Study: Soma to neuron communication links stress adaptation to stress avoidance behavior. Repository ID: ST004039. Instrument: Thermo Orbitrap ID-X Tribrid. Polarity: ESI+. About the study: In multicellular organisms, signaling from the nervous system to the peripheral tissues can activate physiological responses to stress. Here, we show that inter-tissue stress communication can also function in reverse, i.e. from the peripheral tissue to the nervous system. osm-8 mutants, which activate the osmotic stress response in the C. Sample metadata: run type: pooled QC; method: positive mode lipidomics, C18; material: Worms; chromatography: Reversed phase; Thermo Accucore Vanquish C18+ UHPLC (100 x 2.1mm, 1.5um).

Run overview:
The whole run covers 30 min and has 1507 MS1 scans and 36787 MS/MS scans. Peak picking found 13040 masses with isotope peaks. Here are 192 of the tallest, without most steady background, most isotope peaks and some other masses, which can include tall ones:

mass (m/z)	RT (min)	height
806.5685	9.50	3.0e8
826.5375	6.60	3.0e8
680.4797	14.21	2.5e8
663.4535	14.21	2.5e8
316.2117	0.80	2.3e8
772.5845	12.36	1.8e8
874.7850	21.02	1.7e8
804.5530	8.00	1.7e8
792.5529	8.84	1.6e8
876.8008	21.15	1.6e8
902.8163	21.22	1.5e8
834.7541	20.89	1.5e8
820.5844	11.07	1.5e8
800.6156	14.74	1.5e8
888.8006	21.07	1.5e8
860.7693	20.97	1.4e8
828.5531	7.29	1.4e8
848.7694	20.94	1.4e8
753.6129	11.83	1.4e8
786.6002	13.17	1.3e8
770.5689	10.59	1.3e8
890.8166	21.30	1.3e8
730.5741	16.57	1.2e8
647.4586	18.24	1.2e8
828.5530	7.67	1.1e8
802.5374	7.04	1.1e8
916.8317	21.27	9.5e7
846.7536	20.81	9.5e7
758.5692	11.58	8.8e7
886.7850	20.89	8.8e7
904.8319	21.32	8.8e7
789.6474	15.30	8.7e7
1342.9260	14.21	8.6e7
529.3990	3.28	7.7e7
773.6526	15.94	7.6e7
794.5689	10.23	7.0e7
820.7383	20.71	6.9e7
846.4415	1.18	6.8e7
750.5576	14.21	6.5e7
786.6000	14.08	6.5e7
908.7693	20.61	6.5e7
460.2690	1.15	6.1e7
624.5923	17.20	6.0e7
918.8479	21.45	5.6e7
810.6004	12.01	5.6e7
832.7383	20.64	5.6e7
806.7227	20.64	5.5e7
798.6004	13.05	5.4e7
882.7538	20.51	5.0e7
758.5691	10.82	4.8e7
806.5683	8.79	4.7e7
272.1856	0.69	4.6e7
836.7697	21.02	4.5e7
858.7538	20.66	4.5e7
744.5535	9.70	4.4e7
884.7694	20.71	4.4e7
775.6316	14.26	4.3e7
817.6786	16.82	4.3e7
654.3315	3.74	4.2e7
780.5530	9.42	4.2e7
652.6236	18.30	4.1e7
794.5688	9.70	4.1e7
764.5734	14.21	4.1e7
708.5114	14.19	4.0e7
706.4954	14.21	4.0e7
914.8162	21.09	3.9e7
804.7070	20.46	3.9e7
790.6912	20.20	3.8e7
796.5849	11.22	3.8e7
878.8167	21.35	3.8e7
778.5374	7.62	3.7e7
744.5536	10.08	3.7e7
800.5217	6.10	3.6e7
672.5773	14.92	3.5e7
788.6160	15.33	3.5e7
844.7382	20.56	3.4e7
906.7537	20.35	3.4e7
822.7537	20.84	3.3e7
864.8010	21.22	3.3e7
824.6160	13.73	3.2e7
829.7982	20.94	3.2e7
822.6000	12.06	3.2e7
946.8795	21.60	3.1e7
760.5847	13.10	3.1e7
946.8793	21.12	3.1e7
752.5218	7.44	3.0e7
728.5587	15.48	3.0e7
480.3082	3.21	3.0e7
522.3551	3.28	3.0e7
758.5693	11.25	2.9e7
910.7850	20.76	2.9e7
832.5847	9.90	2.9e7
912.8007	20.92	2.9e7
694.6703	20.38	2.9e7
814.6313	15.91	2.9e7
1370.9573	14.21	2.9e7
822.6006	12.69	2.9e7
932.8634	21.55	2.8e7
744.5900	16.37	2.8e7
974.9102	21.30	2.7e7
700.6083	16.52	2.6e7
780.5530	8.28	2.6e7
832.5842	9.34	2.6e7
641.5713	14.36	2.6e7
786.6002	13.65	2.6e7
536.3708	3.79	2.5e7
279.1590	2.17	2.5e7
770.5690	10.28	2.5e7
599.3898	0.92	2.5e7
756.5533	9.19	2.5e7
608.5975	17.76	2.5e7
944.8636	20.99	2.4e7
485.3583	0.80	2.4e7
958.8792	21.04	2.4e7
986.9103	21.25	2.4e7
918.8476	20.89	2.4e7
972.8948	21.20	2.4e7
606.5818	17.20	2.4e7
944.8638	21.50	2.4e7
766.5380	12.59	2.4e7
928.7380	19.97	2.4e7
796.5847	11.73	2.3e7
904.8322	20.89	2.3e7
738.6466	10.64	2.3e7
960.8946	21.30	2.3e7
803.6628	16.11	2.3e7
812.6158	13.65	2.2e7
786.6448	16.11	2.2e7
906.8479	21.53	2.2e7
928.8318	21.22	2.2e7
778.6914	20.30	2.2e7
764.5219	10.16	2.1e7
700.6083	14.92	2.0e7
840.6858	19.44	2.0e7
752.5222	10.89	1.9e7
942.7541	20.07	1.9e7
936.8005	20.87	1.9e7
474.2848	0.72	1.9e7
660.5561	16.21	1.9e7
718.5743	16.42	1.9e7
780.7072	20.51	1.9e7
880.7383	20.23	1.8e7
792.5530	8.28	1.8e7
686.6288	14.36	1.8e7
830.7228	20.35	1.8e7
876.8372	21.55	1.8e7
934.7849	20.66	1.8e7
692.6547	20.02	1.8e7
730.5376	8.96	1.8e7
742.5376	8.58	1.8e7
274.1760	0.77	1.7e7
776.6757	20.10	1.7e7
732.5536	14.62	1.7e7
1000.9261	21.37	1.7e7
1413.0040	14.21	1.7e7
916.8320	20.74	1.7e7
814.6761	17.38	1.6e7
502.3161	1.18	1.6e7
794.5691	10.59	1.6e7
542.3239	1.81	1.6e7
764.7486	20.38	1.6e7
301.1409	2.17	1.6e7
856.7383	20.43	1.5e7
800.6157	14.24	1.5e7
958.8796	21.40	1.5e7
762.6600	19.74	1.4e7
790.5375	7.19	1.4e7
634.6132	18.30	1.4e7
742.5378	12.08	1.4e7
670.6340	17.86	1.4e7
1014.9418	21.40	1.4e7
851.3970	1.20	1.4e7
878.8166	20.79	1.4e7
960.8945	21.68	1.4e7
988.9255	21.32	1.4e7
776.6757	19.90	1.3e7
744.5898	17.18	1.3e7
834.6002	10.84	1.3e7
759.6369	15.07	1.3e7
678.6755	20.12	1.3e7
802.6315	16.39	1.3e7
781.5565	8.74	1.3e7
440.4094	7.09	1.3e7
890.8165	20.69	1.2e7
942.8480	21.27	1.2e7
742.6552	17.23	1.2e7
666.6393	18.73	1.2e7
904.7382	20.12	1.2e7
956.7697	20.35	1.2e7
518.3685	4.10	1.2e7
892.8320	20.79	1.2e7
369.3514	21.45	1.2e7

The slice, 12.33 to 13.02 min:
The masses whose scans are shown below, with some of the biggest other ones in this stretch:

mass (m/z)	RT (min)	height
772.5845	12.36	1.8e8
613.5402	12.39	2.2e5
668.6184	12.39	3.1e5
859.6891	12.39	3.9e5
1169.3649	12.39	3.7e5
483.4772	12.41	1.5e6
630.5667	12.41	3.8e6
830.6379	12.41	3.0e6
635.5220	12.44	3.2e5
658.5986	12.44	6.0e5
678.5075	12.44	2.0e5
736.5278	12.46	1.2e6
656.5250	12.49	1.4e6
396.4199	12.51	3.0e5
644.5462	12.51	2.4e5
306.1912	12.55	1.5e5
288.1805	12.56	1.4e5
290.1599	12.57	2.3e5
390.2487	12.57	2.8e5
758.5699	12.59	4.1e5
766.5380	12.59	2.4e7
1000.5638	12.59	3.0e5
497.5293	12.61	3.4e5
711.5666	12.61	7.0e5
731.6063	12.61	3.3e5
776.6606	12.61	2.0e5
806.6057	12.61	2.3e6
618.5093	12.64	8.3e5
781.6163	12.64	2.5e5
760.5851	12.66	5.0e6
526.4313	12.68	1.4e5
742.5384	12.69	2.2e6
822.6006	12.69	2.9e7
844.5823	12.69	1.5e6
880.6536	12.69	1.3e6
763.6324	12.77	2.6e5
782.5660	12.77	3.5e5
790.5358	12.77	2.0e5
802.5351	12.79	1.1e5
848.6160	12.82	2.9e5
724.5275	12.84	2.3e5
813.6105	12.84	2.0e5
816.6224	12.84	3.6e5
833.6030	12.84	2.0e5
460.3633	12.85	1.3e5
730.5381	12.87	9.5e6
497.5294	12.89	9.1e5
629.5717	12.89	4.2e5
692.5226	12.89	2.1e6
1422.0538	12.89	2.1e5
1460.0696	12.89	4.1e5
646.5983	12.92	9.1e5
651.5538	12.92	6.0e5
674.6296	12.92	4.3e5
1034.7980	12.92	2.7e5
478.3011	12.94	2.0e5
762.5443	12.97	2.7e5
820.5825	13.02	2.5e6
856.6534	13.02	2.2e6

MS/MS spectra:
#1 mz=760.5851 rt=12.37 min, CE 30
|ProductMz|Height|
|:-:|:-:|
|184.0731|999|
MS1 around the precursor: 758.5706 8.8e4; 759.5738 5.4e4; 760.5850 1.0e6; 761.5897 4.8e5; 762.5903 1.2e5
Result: Ion C42H83NO8P+, likely [M+H]+ of C42H82NO8P; structure open. Class: Glycerophospholipids.
Assigned peaks:
- 184.0731 C5H15NO4P+

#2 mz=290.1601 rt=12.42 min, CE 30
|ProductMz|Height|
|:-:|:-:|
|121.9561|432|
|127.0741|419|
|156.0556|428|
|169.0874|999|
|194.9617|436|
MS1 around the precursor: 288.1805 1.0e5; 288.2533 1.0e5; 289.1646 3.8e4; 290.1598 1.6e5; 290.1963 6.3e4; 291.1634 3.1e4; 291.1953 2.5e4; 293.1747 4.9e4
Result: Best ion formula, uncertain: C13H24NO6+. A better scan would help confirm this.

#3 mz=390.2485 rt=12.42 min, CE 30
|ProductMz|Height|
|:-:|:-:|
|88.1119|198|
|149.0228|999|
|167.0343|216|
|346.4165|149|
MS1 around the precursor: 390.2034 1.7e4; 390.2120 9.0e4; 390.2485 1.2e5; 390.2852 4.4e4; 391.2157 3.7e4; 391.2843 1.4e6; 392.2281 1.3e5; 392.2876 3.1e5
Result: Best ion formula, uncertain: C19H36NO7+. This ion alone may not settle the call. The spectrum may be mixed.
Assigned peaks:
- 88.1119 C5H14N+
- 149.0228 C8H5O3+
- 167.0343 C8H7O4+

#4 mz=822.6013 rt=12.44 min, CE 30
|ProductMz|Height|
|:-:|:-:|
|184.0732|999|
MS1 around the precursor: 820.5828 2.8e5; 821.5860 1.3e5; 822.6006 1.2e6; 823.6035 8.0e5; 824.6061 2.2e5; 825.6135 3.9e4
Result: Best ion formula, uncertain: C47H85NO8P+.
Assigned peaks:
- 184.0732 C5H15NO4P+

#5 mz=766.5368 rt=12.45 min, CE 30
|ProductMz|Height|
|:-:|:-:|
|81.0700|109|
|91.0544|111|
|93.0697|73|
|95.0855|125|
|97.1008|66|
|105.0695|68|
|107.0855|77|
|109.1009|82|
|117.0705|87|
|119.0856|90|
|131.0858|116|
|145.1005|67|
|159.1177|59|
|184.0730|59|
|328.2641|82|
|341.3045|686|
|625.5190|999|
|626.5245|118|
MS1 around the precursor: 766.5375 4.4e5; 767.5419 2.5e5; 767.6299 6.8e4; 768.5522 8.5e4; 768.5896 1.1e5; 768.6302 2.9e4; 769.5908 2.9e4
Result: Composition C43H77NO8P+; not identified further. Class: Glycerophospholipids.
Assigned peaks:
- 81.0700 C6H9+
- 91.0544 C7H7+
- 93.0697 C7H9+
- 95.0855 C7H11+
- 97.1008 C7H13+
- 105.0695 C8H9+
- 107.0855 C8H11+
- 109.1009 C8H13+
- 117.0705 C9H9+
- 119.0856 C9H11+
- 131.0858 C10H11+
- 145.1005 C11H13+
- 184.0730 C5H15NO4P+
- 341.3045 C21H41O3+
- 625.5190 C41H69O4+

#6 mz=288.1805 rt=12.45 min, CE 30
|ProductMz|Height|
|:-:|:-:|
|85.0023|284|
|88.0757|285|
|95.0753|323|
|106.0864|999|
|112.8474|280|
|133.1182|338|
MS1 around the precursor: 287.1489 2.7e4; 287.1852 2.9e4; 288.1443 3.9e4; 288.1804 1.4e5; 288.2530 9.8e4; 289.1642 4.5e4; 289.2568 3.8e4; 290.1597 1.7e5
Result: Composition C14H26NO5+; not identified further. A better scan would help confirm this.
Assigned peaks:
- 88.0757 C4H10NO+
- 106.0864 C4H12NO2+

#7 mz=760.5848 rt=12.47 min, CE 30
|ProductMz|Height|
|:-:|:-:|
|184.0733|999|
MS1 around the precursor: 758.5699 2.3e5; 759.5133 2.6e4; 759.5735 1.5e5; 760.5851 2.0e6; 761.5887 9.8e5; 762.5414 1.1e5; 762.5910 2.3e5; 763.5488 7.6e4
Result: Ion C42H83NO8P+, likely [M+H]+ of C42H82NO8P; structure open. Class: Glycerophospholipids.
Assigned peaks:
- 184.0733 C5H15NO4P+

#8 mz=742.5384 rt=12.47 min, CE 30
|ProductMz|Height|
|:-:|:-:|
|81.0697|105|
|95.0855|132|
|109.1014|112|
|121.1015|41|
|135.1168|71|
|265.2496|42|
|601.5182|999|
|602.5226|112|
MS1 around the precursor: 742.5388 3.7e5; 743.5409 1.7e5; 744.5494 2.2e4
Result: phosphatidylethanolamine; PE 36:3; C41H76NO8P; [M+H]+.
Assigned peaks:
- 81.0697 C6H9+
- 95.0855 C7H11+
- 109.1014 C8H13+
- 121.1015 C9H13+
- 135.1168 C10H15+
- 601.5182 C39H69O4+

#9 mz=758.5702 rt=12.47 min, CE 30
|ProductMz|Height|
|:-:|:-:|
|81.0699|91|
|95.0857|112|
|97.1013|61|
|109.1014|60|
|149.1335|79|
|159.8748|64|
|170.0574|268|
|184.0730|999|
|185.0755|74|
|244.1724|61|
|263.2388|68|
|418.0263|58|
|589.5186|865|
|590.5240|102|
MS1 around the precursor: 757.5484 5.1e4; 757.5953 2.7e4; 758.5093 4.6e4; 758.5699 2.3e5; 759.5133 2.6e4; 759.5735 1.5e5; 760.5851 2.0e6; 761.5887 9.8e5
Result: Lipid: PC 34:2 (C42H80NO8P, [M+H]+). Only the total of carbons and double bonds is known.
Assigned peaks:
- 81.0699 C6H9+
- 95.0857 C7H11+
- 97.1013 C7H13+
- 109.1014 C8H13+
- 170.0574 C4H13NO4P+
- 184.0730 C5H15NO4P+
- 589.5186 C38H69O4+

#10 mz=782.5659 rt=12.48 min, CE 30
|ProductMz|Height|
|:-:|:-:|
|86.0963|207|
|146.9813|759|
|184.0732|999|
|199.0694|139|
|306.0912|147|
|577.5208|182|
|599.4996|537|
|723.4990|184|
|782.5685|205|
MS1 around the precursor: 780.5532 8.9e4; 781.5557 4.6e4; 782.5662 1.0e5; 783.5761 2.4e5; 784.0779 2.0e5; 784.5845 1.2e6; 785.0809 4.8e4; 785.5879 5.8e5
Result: Tentative: PC 34:1 (C42H82NO8P, [M+Na]+). Class: phosphatidylcholine.
Assigned peaks:
- 86.0963 C5H12N+
- 146.9813 C2H5NaO4P+
- 599.4996 C37H68NaO4+
- 782.5685 precursor

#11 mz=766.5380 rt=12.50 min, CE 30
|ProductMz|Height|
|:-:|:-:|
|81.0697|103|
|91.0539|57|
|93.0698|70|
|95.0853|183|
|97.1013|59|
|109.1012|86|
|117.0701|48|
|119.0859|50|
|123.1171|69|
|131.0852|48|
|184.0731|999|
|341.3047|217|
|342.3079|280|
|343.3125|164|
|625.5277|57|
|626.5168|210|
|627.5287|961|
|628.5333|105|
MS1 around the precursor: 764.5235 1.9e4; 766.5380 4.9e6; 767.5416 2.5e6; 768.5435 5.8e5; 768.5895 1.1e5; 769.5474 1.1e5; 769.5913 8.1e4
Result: Lipid PE 38:5 (C43H76NO8P, [M+H]+); chains and positions are not fixed.
Assigned peaks:
- 81.0697 C6H9+
- 91.0539 C7H7+
- 93.0698 C7H9+
- 95.0853 C7H11+
- 97.1013 C7H13+
- 109.1012 C8H13+
- 117.0701 C9H9+
- 119.0859 C9H11+
- 123.1171 C9H15+
- 131.0852 C10H11+
- 184.0731 C5H15NO4P+
- 341.3047 C21H41O3+

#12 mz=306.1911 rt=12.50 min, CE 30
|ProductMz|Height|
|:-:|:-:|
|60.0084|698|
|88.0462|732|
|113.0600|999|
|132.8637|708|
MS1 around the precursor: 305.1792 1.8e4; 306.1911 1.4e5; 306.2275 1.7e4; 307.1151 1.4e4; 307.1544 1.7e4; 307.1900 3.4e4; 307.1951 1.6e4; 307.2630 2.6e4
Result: Composition C14H28NO6+; not identified further. This ion alone may not settle the call.
Assigned peaks:
- 60.0084 CH2NO2+
- 113.0600 C6H9O2+

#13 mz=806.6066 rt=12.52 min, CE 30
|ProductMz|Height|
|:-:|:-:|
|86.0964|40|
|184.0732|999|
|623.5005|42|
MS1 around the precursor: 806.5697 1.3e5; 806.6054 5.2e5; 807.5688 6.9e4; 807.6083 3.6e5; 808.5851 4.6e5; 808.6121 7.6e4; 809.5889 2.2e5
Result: Ion C47H85NO7P+, likely [M+H]+ of C47H84NO7P; structure open. Class: Glycerophospholipids.
Assigned peaks:
- 86.0964 C5H12N+
- 184.0732 C5H15NO4P+

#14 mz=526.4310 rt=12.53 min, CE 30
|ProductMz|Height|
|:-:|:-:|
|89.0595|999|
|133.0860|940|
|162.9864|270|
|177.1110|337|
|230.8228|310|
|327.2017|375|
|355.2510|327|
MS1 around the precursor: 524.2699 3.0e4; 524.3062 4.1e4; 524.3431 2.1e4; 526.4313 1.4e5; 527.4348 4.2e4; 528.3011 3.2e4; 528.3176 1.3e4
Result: Ion C27H60NO8+, likely [M+NH4]+ of C27H56O8; structure open. Class: Organooxygen compounds.
Ranked candidates for C27H56O8 [M+NH4]+:
- CCCCCCCCCCCCCOCCOCCOCCOCCOCCOCCOCCO: 0.19
- CCCCCCCCCCCC(C)OCCOCCOCCOCCOCCOCCOCCO (in silico): 0.10
- other: 0.71

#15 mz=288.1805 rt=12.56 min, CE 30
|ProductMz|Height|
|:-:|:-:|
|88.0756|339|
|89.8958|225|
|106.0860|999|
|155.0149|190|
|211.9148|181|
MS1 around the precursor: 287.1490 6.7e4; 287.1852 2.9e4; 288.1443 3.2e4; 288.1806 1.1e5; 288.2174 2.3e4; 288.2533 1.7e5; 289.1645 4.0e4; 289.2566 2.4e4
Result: Composition C14H26NO5+; not identified further.
Assigned peaks:
- 88.0756 C4H10NO+
- 106.0860 C4H12NO2+

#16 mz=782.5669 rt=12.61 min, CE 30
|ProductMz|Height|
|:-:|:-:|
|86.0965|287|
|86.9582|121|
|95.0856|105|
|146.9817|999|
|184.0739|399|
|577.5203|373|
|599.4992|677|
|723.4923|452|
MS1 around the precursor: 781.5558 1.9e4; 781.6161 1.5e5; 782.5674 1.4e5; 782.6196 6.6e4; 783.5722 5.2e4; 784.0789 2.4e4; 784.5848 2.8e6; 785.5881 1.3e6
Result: Lipid PC 34:1 (C42H82NO8P, [M+Na]+); chains and positions are not fixed.
Assigned peaks:
- 86.0965 C5H12N+
- 95.0856 C7H11+
- 146.9817 C2H5NaO4P+
- 184.0739 C5H15NO4P+
- 577.5203 C40H67NO+•
- 599.4992 C37H68NaO4+
- 723.4923 C39H73NaO8P+

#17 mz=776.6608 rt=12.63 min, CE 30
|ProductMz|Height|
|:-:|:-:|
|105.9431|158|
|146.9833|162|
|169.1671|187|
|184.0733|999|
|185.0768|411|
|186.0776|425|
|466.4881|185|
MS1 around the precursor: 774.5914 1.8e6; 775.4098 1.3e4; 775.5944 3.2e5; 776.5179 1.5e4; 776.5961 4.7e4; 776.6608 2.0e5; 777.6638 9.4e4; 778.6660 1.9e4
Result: Best ion formula, uncertain: C43H91N3O6P+. This ion alone may not settle the call.
Assigned peaks:
- 146.9833 C4H4O4P+
- 184.0733 C5H15NO4P+
- 186.0776 C11H10N2O+•

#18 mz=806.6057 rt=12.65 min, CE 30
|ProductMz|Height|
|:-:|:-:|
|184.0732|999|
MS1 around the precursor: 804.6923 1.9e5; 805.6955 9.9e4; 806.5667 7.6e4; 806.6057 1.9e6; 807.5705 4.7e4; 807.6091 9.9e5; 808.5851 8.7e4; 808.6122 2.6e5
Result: Ion C47H85NO7P+, likely [M+H]+ of C47H84NO7P; structure open. Class: Glycerophospholipids.
Assigned peaks:
- 184.0732 C5H15NO4P+

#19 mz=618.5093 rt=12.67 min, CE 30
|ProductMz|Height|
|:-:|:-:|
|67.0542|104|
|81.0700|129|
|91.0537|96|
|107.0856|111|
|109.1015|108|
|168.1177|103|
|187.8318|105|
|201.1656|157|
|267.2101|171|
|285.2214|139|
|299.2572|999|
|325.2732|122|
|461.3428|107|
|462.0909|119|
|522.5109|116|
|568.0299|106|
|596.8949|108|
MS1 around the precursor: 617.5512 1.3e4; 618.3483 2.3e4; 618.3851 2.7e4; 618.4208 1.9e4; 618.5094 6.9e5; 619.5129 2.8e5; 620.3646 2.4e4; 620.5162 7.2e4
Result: Best ion formula, uncertain: C38H68NO5+.
Assigned peaks:
- 67.0542 C5H7+
- 81.0700 C6H9+
- 91.0537 C7H7+
- 107.0856 C8H11+
- 109.1015 C8H13+
- 267.2101 C20H27+
- 285.2214 C20H29O+
- 299.2572 C18H35O3+
- 325.2732 C20H37O3+

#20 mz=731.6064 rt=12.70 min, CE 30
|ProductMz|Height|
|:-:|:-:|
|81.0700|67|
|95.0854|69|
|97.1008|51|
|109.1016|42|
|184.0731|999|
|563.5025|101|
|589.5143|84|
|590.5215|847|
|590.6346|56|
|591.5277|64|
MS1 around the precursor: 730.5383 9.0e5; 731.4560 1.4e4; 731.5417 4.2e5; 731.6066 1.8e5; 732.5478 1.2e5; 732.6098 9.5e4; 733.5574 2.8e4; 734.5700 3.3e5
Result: Composition C41H84N2O6P+; not identified further. Class: Sphingolipids.
Assigned peaks:
- 81.0700 C6H9+
- 95.0854 C7H11+
- 97.1008 C7H13+
- 109.1016 C8H13+
- 184.0731 C5H15NO4P+

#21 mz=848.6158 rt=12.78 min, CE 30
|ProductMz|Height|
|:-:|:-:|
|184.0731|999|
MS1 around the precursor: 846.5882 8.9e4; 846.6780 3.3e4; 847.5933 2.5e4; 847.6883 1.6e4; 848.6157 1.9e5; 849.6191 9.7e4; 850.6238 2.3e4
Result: Composition C49H87NO8P+; not identified further. Class: Glycerophospholipids.
Assigned peaks:
- 184.0731 C5H15NO4P+

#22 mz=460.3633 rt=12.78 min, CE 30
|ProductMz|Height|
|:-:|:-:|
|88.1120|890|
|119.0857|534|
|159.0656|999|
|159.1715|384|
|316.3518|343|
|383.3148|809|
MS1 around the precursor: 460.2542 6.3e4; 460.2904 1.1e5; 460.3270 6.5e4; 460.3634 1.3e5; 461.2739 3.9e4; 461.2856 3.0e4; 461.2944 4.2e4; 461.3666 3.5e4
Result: Composition C25H50NO6+; not identified further.
Assigned peaks:
- 119.0857 C9H11+
- 159.0656 C7H11O4+
- 383.3148 C23H43O4+

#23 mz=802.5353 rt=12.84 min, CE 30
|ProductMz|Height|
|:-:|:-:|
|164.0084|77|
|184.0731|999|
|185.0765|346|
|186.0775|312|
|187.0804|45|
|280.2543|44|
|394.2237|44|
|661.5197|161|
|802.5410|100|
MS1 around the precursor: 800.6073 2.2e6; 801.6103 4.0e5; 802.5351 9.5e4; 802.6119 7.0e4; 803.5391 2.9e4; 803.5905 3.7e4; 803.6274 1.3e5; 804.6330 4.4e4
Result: Composition C44H78NNaO8P+; not identified further. Class: Glycerophospholipids. This ion alone may not settle the call.
Assigned peaks:
- 164.0084 C2H8NNaO4P+
- 661.5197 C40H72NO4P+•
- 802.5410 precursor

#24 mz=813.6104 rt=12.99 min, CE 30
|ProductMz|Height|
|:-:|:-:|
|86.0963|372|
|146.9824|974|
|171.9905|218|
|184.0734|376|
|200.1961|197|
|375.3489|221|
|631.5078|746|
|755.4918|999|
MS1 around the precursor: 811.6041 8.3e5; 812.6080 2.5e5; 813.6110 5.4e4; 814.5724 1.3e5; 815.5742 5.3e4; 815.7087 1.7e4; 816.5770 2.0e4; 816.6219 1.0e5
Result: Best ion formula, uncertain: C45H86N2O8P+. This ion alone may not settle the call. Some main peaks are unassigned, so the spectrum may be mixed.

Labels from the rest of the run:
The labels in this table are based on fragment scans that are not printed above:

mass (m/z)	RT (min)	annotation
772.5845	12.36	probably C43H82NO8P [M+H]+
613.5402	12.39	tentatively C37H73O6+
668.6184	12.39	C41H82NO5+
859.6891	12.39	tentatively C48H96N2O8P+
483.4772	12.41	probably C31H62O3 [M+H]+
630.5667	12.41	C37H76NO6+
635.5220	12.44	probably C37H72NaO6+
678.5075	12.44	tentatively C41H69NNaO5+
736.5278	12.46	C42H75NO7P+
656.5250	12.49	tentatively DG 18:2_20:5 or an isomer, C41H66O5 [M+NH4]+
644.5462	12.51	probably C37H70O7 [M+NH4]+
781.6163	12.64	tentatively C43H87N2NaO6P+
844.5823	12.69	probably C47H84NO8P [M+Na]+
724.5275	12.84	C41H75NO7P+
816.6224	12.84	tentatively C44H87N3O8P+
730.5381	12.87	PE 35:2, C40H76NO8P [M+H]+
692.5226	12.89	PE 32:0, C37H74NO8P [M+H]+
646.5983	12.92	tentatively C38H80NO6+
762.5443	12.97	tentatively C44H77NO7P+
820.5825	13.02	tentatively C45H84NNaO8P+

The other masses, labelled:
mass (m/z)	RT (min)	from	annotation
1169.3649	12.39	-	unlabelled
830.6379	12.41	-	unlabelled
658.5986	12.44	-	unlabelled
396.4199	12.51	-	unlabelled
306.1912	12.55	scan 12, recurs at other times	probably C14H28NO6+ (perhaps background, or a peak's tail)
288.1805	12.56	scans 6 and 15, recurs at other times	probably C14H26NO5+ (perhaps background, or a peak's tail)
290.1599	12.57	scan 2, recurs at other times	tentatively C13H24NO6+ (perhaps background, or a peak's tail)
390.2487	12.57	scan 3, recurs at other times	tentatively C19H36NO7+ (the spectrum may be mixed) (perhaps background, or a peak's tail)
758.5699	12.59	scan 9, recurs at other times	PC 34:2, C42H80NO8P [M+H]+ (perhaps background, or a peak's tail)
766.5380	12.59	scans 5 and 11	PE 38:5, C43H76NO8P [M+H]+
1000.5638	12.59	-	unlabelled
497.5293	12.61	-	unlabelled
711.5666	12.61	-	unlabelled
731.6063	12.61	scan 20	C41H84N2O6P+
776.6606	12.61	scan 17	tentatively C43H91N3O6P+
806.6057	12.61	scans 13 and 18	probably C47H84NO7P [M+H]+
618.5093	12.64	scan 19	tentatively C38H68NO5+
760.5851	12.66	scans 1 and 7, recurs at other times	probably C42H82NO8P [M+H]+ (perhaps background, or a peak's tail)
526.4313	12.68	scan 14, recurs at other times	probably C27H56O8 [M+NH4]+ (perhaps background, or a peak's tail)
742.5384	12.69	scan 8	PE 36:3, C41H76NO8P [M+H]+
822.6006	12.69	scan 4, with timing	probably [M+H]+ of the molecule that gives 844.5823 (C47H84NO8P)
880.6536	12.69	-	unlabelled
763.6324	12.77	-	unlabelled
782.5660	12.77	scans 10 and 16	PC 34:1, C42H82NO8P [M+Na]+
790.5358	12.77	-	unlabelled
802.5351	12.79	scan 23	probably C44H78NNaO8P+
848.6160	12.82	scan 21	C49H87NO8P+
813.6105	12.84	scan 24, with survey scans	probably an isotope peak of 810.6005, and not the ion that its scan alone suggests
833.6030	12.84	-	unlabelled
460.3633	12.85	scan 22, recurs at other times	C25H50NO6+ (perhaps background, or a peak's tail)
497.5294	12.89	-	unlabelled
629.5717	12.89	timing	probably [M+H]+ of the molecule that gives 646.5983 (tentatively C38H76O6)
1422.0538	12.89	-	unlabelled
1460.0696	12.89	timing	probably [2M+H]+ of the molecule that gives 730.5381 (PE 35:2)
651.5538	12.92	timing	probably [M+Na]+ of the molecule that gives 646.5983 (tentatively C38H76O6)
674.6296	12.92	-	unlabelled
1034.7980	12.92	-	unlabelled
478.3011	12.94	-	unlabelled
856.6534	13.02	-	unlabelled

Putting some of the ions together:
- At 12.69 min, 2 masses probably come from one molecule, C47H84NO8P: 844.5823 [M+Na]+ and 822.6006 [M+H]+.
- At 12.87 min, 2 masses probably come from one molecule, PE 35:2 (C40H76NO8P): 730.5381 [M+H]+ and 1460.0696 [2M+H]+.
- At 12.92 min, 3 masses probably come from one molecule, C38H76O6: 646.5983 [M+NH4]+, 629.5717 [M+H]+ and 651.5538 [M+Na]+.